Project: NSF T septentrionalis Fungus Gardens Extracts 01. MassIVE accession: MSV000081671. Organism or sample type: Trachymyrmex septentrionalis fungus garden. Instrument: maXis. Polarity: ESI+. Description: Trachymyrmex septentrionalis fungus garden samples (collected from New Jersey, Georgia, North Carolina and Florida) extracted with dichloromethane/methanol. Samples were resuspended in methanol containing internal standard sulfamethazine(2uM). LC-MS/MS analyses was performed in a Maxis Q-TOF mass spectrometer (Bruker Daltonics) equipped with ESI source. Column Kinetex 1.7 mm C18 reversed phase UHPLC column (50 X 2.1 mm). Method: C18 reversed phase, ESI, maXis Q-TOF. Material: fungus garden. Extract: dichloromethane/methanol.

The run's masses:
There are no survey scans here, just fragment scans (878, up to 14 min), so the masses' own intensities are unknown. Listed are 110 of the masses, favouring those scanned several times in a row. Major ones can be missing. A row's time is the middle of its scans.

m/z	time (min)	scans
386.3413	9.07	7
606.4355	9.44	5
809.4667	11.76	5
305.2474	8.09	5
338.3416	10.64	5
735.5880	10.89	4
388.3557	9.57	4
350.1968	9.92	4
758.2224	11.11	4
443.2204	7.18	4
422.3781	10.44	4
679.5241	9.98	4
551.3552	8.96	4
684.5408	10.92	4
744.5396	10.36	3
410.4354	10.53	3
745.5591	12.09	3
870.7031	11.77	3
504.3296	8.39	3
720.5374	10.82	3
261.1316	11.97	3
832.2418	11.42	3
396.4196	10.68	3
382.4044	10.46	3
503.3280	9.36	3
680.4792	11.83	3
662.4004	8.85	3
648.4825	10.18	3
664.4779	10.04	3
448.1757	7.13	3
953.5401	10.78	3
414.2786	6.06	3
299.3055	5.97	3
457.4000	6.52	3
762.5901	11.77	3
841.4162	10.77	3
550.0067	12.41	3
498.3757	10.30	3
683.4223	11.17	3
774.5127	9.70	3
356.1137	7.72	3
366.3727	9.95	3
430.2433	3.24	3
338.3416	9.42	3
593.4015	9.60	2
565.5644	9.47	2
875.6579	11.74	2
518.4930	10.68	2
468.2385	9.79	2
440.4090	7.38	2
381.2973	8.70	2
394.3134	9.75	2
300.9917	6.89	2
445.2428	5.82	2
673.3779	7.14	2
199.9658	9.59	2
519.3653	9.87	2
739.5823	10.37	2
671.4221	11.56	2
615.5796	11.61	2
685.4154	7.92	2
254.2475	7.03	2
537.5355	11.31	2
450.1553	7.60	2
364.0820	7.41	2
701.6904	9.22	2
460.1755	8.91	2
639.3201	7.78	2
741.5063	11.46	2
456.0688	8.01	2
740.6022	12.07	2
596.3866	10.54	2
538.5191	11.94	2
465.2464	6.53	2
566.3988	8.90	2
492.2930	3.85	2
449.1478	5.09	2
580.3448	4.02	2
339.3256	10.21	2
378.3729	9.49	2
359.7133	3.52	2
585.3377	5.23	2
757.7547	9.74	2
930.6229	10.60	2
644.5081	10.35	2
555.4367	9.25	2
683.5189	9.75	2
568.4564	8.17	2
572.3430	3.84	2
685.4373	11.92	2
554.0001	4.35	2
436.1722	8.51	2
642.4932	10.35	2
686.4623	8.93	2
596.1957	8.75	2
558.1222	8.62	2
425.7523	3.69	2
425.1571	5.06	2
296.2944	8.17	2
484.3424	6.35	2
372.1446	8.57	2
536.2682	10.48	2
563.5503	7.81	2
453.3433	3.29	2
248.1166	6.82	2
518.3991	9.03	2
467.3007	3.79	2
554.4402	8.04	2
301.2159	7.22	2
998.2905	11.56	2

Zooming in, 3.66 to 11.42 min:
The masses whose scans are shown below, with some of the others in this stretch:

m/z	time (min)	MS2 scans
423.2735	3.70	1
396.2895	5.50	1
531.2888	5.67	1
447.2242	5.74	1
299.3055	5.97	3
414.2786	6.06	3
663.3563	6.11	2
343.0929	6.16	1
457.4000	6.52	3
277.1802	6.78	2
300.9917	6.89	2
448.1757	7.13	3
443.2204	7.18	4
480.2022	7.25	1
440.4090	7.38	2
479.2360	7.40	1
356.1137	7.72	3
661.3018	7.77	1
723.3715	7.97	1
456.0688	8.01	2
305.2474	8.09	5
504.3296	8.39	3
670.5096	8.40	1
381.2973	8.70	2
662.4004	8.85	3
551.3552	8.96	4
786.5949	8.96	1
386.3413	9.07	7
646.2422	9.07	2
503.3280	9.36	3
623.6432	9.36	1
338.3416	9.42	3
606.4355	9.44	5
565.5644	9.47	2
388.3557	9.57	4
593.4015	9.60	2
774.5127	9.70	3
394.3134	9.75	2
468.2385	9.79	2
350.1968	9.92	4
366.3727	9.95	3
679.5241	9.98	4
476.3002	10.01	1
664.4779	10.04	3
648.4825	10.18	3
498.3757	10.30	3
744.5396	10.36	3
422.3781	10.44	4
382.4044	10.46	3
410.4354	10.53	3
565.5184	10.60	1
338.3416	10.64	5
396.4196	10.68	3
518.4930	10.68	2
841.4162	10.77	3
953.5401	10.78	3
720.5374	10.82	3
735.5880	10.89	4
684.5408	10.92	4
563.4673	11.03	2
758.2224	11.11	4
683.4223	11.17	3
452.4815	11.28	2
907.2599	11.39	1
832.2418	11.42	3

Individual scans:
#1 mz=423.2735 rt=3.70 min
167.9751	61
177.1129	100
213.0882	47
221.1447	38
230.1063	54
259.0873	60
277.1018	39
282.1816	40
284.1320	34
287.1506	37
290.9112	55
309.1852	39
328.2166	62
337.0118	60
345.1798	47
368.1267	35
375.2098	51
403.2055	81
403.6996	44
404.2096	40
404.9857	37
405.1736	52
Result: Ion formula probably C24H39O6+. Much of the strong signal is not assigned to this ion.

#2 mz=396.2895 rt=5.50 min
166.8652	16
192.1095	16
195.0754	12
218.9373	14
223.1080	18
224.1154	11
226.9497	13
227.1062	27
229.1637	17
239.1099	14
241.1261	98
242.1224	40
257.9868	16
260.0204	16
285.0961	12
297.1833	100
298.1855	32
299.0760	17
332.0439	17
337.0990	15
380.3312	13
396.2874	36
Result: Ion formula probably C26H38NO2+. Much of the strong signal is not assigned to this ion.

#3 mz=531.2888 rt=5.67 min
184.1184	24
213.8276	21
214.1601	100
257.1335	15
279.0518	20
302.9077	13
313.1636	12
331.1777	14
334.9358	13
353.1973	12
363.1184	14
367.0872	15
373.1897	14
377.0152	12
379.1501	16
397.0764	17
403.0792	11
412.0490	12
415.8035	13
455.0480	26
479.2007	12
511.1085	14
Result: Ion formula probably C25H43N2O10+. Another ion of the same compound would help confirm this.

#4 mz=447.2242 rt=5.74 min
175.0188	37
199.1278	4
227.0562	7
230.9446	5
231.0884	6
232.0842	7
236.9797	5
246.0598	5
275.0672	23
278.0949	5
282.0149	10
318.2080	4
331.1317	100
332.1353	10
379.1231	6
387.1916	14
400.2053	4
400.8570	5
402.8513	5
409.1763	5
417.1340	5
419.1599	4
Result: Not annotated.

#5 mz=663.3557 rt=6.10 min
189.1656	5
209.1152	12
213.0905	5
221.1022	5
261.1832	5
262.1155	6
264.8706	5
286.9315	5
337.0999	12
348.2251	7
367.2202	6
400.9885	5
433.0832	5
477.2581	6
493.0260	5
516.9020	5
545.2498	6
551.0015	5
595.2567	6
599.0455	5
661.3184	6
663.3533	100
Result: Ion formula probably C30H56NaO14+. Another ion of the same compound would help confirm this.

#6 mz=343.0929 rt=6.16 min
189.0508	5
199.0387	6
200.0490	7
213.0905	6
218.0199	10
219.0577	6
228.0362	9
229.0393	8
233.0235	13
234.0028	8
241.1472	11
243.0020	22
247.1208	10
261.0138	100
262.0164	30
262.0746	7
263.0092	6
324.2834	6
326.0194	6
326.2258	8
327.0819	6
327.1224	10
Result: Formula candidates: C17H15N2O6+, score 0.13.

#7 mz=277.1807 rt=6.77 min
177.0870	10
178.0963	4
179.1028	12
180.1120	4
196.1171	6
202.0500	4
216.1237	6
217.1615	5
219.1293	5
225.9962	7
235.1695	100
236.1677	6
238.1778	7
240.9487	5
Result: Ion formula probably C17H25O3+. A better scan would help confirm this.
Peaks: m/z 235.1695 C15H23O2+ (C2H2O lost)

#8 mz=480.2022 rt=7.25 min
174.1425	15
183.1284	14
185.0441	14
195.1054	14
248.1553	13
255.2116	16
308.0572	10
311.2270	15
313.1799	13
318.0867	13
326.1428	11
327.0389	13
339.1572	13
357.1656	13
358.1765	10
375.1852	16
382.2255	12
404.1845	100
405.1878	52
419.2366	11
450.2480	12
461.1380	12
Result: Formula candidates: C22H35NNaO7S+, score 0.08. Precursor loses H3PO4 to 382.2255.

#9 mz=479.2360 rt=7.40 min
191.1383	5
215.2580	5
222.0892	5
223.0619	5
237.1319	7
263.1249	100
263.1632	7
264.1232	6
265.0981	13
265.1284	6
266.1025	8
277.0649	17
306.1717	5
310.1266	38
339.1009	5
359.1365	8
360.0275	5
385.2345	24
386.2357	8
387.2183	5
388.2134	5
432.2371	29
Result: Ion formula probably C22H36N2NaO8+.
Peaks: m/z 385.2345 C19H33N2O6+ (C3H3NaO2 lost); m/z 310.1266 C13H21NNaO6+ (C9H15NO2 lost); m/z 277.0649 C7H14N2NaO8+; m/z 266.1025 C13H16NO5+; m/z 265.1284 C11H21O7+; m/z 264.1232 C14H18NO4+; m/z 263.1632 C16H23O3+; m/z 263.1249 C13H20NaO4+; m/z 191.1383 C8H19N2O3+

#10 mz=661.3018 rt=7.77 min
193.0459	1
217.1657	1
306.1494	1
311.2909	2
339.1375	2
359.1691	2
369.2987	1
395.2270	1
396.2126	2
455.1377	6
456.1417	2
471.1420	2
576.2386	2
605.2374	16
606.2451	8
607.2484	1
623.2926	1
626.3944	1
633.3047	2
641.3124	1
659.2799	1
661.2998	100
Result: Precursor loses CO to 633.3047, C4H8 to 605.2374.

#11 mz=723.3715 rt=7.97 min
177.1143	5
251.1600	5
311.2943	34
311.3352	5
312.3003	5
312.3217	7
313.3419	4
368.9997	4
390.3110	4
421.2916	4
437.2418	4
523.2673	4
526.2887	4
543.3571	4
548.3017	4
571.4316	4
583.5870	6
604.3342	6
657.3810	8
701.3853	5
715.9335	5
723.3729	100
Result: Ion formula probably C36H60KO12+. Another ion of the same compound would help confirm this.

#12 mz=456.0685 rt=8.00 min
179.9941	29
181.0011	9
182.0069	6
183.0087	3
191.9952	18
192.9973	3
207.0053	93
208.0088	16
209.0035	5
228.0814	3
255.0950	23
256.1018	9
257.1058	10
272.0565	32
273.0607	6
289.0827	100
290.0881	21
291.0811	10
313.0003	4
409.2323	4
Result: Formula candidates: C21H18N3O5S2+, score 0.16.

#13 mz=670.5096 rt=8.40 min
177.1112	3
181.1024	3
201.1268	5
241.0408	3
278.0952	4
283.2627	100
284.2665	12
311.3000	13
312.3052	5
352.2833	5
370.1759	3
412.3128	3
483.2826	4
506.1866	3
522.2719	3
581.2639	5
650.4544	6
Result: [M+NH4]+ of C34H68O11; a weak lead is CCCCCCCCCCCCCCCC(=O)OCCOCCOCCOCCOCCOCCOCCOCCOCCO or something close to it. Class: Fatty Acyls. A better scan would help confirm this.
Peaks: m/z 352.2833 C21H38NO3+; m/z 283.2627 C18H35O2+; m/z 201.1268 C14H17O+

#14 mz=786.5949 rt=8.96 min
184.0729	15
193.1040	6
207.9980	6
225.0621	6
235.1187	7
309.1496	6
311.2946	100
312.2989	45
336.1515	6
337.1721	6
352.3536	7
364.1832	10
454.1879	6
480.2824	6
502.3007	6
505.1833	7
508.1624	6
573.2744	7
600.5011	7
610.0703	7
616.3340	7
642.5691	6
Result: [M+NH4]+ of C40H80O13; a weak lead is CCCCCCCCCCCCCCCCCC(=O)OCCOCCOCCOCCOCCOCCOCCOCCOCCOCCOCCO or something close to it. A better scan would help confirm this.
Peaks: m/z 642.5691 C38H76NO6+; m/z 311.2946 C20H39O2+; m/z 309.1496 C20H21O3+

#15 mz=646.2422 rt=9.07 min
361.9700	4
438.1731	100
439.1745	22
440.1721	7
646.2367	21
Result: Formula candidates: C31H40N3O10S+, score 0.12.

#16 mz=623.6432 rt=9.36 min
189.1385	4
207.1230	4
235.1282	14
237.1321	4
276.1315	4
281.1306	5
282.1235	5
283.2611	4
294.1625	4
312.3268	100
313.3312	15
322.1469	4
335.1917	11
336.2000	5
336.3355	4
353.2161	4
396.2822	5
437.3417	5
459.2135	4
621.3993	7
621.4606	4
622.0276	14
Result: Ion formula probably C40H83N2O2+.
Peaks: m/z 312.3268 C20H42NO+

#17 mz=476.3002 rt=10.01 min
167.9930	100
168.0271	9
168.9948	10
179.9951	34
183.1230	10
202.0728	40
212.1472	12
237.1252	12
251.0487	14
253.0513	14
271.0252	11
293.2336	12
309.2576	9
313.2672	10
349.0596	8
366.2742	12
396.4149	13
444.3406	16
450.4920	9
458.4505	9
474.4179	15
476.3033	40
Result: Ion formula probably C27H42NO6+.

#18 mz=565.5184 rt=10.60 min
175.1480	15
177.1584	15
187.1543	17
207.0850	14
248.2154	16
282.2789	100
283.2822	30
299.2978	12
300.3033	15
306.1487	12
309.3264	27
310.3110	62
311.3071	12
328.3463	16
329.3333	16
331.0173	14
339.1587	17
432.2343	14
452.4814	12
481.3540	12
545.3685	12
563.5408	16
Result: Ion formula probably C36H69O4+. Another ion of the same compound would help confirm this. Much of the strong signal is not assigned to this ion.

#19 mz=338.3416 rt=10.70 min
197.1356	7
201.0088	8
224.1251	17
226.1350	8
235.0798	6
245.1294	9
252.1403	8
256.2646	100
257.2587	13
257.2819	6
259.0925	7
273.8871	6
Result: Ion formula probably C22H44NO+.

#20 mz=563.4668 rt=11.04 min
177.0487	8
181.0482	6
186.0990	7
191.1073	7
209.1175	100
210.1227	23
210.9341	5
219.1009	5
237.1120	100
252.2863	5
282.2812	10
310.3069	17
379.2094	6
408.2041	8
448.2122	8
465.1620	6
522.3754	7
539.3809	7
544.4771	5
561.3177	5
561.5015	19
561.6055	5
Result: Formula candidates: C35H63O5+, score 0.33.

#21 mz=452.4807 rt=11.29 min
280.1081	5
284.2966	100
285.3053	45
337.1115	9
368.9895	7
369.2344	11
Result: Ion formula probably C30H62NO+.

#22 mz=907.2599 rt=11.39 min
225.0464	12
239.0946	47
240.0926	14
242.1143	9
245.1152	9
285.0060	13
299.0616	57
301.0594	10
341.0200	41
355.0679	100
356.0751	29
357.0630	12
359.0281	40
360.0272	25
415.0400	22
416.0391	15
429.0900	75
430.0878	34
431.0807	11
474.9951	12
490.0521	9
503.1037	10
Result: Likely siloxane background ion.

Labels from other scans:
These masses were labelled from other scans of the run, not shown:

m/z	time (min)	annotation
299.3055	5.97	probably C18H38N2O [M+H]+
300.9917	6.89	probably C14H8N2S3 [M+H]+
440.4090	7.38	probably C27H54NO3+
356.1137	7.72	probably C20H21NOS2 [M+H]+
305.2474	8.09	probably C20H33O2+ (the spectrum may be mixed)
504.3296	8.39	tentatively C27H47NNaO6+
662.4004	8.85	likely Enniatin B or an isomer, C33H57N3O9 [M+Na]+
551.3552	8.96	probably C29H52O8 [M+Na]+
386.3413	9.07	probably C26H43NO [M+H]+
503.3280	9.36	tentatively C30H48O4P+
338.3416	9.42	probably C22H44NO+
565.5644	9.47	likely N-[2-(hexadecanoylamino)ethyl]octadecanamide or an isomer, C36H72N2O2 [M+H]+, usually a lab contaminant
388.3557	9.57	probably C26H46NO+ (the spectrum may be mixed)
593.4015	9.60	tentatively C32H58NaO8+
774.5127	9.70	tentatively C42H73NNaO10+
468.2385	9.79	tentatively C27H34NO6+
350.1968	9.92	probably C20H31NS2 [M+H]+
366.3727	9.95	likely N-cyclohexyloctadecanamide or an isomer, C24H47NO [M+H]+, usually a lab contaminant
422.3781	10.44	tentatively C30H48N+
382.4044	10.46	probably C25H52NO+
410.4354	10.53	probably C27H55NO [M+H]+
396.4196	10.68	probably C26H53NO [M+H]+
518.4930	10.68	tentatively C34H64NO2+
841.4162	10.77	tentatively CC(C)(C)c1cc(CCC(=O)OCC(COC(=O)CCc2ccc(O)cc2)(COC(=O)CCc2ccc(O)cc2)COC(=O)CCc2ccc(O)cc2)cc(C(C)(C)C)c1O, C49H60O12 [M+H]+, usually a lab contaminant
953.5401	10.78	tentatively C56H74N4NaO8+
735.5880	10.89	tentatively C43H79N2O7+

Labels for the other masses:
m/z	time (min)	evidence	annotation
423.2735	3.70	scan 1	tentatively C24H39O6+ (the spectrum may be mixed), in a PEG-type series, so probably a contaminant
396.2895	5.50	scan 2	tentatively C26H38NO2+ (the spectrum may be mixed)
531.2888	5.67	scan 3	tentatively C25H43N2O10+
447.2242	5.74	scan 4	unknown
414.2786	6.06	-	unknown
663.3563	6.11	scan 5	tentatively C30H56NaO14+
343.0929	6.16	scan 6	unknown
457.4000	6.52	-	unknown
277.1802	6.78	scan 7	tentatively C17H25O3+
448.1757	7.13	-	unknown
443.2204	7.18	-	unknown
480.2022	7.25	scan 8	unknown
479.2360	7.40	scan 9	tentatively C22H36N2NaO8+
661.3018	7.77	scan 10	unknown
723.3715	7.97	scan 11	tentatively C36H60KO12+
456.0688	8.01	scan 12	unknown
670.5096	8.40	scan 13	tentatively CCCCCCCCCCCCCCCC(=O)OCCOCCOCCOCCOCCOCCOCCOCCOCCO or an isomer, C34H68O11 [M+NH4]+, usually a lab contaminant
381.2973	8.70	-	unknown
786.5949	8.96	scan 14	tentatively CCCCCCCCCCCCCCCCCC(=O)OCCOCCOCCOCCOCCOCCOCCOCCOCCOCCOCCO or an isomer, C40H80O13 [M+NH4]+, usually a lab contaminant
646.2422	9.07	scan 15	unknown
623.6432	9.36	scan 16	tentatively C40H83N2O2+
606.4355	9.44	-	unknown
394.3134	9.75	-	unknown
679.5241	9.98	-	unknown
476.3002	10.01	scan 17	tentatively C27H42NO6+
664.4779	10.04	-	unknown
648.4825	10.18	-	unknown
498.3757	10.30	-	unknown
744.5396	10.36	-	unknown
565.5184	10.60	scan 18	tentatively C36H69O4+ (the spectrum may be mixed)
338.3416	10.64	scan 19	tentatively C22H44NO+
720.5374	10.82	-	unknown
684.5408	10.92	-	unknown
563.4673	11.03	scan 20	unknown
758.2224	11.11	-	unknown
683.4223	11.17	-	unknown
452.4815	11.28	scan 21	tentatively C30H62NO+
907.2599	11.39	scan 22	probably a siloxane background ion
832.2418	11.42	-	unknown